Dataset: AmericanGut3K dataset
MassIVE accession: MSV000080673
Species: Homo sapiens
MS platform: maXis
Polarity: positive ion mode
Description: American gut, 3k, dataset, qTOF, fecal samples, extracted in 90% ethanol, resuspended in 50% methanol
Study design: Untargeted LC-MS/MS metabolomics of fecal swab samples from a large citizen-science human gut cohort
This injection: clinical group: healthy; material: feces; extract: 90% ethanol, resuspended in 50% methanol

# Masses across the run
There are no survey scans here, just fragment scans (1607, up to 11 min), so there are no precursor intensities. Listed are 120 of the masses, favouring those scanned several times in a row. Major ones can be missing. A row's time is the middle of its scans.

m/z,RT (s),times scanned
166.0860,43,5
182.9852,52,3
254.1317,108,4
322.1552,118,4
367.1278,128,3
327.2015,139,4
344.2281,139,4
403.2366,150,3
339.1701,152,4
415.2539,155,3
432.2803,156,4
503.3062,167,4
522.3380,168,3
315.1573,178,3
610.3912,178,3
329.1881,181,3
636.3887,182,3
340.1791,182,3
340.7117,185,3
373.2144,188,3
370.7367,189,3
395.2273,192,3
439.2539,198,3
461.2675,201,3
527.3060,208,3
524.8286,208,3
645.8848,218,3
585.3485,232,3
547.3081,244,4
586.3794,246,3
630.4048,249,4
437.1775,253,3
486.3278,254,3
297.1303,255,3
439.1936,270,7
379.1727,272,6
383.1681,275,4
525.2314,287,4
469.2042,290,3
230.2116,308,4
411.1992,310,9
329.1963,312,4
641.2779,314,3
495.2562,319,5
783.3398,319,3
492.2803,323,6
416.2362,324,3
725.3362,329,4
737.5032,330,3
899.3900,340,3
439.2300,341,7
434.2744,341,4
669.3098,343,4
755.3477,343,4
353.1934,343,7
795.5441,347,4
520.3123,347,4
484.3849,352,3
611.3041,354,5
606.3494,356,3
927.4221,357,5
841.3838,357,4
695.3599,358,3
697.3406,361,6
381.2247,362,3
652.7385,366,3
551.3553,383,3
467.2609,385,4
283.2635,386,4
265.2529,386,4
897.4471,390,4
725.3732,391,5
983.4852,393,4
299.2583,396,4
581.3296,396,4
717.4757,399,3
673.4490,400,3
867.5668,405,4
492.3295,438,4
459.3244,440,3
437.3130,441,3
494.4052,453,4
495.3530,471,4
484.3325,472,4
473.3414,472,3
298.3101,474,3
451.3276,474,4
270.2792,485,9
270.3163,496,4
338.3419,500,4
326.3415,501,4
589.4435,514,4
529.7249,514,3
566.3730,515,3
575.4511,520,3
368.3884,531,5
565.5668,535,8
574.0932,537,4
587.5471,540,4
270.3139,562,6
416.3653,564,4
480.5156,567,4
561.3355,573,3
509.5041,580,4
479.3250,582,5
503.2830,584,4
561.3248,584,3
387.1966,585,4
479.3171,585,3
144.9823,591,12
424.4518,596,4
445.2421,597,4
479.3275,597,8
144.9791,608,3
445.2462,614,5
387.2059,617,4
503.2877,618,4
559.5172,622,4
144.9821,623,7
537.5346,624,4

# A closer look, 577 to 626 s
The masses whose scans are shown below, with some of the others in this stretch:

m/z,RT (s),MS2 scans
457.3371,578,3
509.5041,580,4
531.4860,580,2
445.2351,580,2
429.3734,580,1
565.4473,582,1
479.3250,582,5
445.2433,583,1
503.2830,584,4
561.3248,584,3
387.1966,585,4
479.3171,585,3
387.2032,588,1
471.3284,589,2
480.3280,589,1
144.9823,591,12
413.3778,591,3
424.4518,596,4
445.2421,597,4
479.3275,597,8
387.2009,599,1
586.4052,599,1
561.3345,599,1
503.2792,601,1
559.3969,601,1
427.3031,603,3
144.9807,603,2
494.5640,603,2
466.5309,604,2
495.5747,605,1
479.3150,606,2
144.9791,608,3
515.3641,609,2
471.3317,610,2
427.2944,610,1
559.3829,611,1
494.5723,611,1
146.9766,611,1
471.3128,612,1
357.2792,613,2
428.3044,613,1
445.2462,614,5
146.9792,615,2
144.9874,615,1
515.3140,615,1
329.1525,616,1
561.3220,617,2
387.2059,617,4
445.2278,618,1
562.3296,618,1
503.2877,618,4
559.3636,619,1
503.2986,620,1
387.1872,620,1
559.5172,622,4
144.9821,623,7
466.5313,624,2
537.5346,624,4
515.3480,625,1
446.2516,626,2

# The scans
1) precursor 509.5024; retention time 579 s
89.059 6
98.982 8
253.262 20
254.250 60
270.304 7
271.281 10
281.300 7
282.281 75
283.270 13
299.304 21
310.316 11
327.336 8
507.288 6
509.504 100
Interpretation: Ion formula probably C32H65N2O2+. This scan alone may not settle the call.

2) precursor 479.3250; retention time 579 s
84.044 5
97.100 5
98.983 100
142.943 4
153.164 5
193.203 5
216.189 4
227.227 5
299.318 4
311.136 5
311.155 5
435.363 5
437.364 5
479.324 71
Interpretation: Ion formula probably C28H44N2NaO3+. Another ion of the same compound would help confirm this. Confidence 0.65.
Annotated peaks: 84.044 C4H6NO+; 153.164 C11H21+; 311.136 C16H20N2NaO3+; 479.324 C28H44N2NaO3+ (precursor)

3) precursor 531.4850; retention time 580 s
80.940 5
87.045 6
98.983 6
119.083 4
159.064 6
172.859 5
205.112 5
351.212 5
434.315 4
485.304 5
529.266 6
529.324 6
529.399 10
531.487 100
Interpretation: Ion formula C32H64N2NaO2+; adduct and structure open. Another ion of the same compound would help confirm this.

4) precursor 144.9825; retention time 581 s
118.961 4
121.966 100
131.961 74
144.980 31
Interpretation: Ion formula probably C5H2N2NaS+. Some main peaks are unassigned, so the spectrum may be mixed.

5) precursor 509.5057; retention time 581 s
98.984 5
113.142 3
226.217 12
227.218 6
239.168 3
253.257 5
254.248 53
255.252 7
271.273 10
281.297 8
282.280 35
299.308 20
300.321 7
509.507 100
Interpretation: Ion formula probably C32H65N2O2+. This scan alone may not settle the call. Confidence 0.77.
Possible structures for C32H64N2O2 [M+H]+ (probability): N-[2-(tetradecanoylamino)ethyl]hexadecanamide, CCCCCCCCCCCCCCCC(=O)NCCNC(=O)CCCCCCCCCCCCC: 9%; N-[4-(tetradecanoylamino)butyl]tetradecanamide, CCCCCCCCCCCCCC(=O)NCCCCNC(=O)CCCCCCCCCCCCC: 3%; not listed: 88%
Annotated peaks: 226.217 C14H28NO+; 254.248 C16H32NO+; 271.273 C16H35N2O+; 282.280 C18H36NO+; 509.507 C32H65N2O2+ (precursor)

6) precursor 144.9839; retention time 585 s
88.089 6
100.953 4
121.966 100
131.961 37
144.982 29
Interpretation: Ion formula probably C5H2N2NaS+. This scan alone may not settle the call. Some main peaks are unassigned, so the spectrum may be mixed.

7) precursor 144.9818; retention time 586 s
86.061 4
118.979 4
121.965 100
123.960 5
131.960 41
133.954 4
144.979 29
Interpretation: Reads as inorganic or metal-containing ion. Confidence 0.80.

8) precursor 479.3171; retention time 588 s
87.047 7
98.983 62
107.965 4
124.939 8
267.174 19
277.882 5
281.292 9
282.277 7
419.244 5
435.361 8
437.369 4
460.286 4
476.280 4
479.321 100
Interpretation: Ion formula probably C28H47O4S+. This scan alone may not settle the call.

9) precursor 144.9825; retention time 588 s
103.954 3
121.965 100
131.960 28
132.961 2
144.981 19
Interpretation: Likely chromium adduct ion: CrC2H7NO3+. Confidence 0.86.

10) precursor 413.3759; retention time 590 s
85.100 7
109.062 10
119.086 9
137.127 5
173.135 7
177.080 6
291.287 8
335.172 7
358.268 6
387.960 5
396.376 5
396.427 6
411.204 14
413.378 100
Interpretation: Ion formula C29H49O+; adduct and structure open. This scan alone may not settle the call.

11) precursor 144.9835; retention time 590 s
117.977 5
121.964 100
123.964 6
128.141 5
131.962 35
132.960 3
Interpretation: Reads as inorganic or metal-containing ion. Confidence 0.80.

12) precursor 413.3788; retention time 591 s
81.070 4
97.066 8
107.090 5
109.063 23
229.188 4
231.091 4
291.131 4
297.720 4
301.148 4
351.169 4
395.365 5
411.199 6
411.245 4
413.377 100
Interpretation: Ion formula probably C29H49O+.

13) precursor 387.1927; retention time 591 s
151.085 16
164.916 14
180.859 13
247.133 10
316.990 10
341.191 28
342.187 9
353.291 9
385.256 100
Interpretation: Ion formula probably C21H27N2O5+. This scan alone may not settle the call.

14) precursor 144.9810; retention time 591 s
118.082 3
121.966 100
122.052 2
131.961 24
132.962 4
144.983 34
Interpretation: Ion formula probably C2H7ClO3P+. This scan alone may not settle the call. Some main peaks are unassigned, so the spectrum may be mixed.

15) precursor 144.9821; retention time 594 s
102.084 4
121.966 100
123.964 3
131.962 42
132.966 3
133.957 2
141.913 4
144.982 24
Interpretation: Reads as inorganic or metal-containing ion. Confidence 0.80.

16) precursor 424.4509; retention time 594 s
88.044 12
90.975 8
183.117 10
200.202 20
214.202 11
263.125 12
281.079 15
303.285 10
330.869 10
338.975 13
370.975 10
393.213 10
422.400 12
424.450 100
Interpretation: Ion formula probably C28H58NO+.

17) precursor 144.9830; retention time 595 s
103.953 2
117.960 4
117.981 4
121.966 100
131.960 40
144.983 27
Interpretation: Reads as inorganic or metal-containing ion. Confidence 0.80.

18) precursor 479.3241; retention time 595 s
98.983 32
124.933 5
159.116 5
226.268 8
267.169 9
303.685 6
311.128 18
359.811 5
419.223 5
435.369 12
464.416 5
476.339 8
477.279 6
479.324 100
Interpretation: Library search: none. Formula: undetermined. By mass alone: 159.116 C12H15+.

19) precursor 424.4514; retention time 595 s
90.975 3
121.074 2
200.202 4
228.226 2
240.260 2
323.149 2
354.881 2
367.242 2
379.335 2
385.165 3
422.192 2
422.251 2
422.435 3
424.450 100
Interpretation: Ion formula probably C28H58NO+. This scan alone may not settle the call.

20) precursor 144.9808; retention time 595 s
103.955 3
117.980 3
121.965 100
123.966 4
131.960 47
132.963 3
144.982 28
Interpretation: Reads as inorganic or metal-containing ion. Confidence 0.80.

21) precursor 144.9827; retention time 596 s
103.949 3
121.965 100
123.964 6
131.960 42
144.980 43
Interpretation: Reads as inorganic or metal-containing ion. Confidence 0.80.

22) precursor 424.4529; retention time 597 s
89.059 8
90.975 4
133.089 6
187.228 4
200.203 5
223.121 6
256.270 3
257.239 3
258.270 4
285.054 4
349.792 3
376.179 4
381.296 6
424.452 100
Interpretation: Ion formula probably C28H58NO+. This scan alone may not settle the call.

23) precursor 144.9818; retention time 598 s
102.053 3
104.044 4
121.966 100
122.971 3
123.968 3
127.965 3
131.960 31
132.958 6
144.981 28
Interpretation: Reads as inorganic or metal-containing ion. Confidence 0.80.

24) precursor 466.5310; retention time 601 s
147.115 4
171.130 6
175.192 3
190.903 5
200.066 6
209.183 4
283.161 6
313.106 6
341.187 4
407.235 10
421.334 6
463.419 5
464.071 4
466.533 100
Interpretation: Ion formula probably C32H68N+. This scan alone may not settle the call.

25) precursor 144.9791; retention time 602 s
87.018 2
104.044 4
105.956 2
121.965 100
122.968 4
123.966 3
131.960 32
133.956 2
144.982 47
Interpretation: Reads as inorganic or metal-containing ion. Confidence 0.80.

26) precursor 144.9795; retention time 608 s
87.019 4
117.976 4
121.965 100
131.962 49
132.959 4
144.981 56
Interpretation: Reads as inorganic or metal-containing ion. This scan alone may not settle the call. Confidence 0.69.

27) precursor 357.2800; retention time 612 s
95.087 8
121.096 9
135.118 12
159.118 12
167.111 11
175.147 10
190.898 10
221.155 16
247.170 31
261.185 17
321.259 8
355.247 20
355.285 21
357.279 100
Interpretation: Ion formula C24H37O2+; adduct and structure open. This scan alone may not settle the call.

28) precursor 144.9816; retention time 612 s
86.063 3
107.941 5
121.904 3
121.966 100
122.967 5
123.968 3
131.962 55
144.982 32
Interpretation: Reads as inorganic or metal-containing ion. Confidence 0.80.

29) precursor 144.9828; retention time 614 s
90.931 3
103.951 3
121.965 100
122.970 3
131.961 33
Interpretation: Reads as inorganic or metal-containing ion. Confidence 0.80.

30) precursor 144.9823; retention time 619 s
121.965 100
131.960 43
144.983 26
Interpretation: Reads as inorganic or metal-containing ion. Confidence 0.80.

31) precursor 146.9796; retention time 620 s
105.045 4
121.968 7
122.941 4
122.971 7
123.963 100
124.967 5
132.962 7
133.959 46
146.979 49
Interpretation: Reads as inorganic or metal-containing ion. Confidence 0.80.

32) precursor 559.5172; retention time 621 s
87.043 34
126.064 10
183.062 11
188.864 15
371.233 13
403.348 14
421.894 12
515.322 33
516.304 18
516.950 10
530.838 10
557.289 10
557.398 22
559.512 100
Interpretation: Ion formula probably C34H68N2NaO2+. Another ion of the same compound would help confirm this.

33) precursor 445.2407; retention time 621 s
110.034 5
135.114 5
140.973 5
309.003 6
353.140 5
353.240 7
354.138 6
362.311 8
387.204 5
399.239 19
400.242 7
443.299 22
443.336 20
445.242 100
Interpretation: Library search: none. Formula: undetermined. By mass alone: 110.034 C4H4N3O+.

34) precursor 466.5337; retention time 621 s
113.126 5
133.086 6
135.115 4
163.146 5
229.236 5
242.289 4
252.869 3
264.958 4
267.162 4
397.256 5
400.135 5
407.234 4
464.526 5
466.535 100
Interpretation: Ion formula probably C32H68N+. This scan alone may not settle the call.

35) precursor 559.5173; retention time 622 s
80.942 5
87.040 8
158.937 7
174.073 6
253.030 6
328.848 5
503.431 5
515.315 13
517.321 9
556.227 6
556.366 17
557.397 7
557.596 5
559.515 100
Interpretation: Ion formula C34H68N2NaO2+; adduct and structure open. Another ion of the same compound would help confirm this.

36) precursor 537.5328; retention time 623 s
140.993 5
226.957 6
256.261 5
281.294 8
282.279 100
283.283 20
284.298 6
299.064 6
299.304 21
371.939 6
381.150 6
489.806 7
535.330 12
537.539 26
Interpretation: [M+H]+ of C34H68N2O2; a weak lead is N-[2-(hexadecanoylamino)ethyl]hexadecanamide, CCCCCCCCCCCCCCCC(=O)NCCNC(=O)CCCCCCCCCCCCCCC or something close to it. This scan alone may not settle the call. Confidence 0.58.
Annotated peaks: 281.294 C18H37N2+; 282.279 C18H36NO+; 299.304 C18H39N2O+; 537.539 C34H69N2O2+ (precursor)

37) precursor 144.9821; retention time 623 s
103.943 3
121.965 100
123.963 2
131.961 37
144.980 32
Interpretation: Reads as inorganic or metal-containing ion. Confidence 0.80.

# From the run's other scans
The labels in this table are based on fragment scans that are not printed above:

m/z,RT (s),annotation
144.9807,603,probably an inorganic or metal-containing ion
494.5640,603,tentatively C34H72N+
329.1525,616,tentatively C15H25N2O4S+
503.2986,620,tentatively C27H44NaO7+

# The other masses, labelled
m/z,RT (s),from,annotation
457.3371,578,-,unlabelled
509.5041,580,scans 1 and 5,tentatively C32H65N2O2+
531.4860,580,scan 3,probably C32H64N2NaO2+
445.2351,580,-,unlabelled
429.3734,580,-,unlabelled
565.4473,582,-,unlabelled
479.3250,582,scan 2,tentatively C28H44N2NaO3+
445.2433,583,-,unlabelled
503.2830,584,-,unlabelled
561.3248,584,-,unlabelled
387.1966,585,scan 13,tentatively C21H27N2O5+
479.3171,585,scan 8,tentatively C28H47O4S+
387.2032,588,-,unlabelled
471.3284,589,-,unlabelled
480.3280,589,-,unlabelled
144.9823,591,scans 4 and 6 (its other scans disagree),tentatively C5H2N2NaS+ (the spectrum may be mixed)
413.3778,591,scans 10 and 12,probably C29H49O+
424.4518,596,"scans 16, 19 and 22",tentatively C28H58NO+
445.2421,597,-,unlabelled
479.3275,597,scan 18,unlabelled
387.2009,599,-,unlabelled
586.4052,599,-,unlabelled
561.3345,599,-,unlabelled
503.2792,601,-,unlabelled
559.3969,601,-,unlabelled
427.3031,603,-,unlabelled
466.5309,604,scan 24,tentatively C32H68N+
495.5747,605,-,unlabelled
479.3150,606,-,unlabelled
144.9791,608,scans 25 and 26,probably an inorganic or metal-containing ion
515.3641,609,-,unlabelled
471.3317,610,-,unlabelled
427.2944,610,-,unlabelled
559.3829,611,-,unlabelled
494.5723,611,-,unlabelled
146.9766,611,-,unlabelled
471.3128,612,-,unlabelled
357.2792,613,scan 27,probably C24H37O2+
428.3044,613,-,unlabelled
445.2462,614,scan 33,unlabelled
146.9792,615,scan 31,probably an inorganic or metal-containing ion
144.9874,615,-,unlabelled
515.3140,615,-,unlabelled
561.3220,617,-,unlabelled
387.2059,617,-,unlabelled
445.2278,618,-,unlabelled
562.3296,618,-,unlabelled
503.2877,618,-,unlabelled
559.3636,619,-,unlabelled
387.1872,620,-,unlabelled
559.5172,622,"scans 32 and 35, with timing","probably [M+Na]+ of the molecule that gives 537.5346 (tentatively N-[2-(hexadecanoylamino)ethyl]hexadecanamide or an isomer), usually a lab contaminant"
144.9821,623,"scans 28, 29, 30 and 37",probably an inorganic or metal-containing ion
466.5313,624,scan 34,tentatively C32H68N+
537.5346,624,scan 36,"tentatively N-[2-(hexadecanoylamino)ethyl]hexadecanamide or an isomer, C34H68N2O2 [M+H]+, usually a lab contaminant"
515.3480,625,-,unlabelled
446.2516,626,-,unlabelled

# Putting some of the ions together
- At 624 s, 2 masses probably come from one molecule, tentatively N-[2-(hexadecanoylamino)ethyl]hexadecanamide or an isomer (C34H68N2O2), usually a lab contaminant: 537.5346 [M+H]+ and 559.5172 [M+Na]+.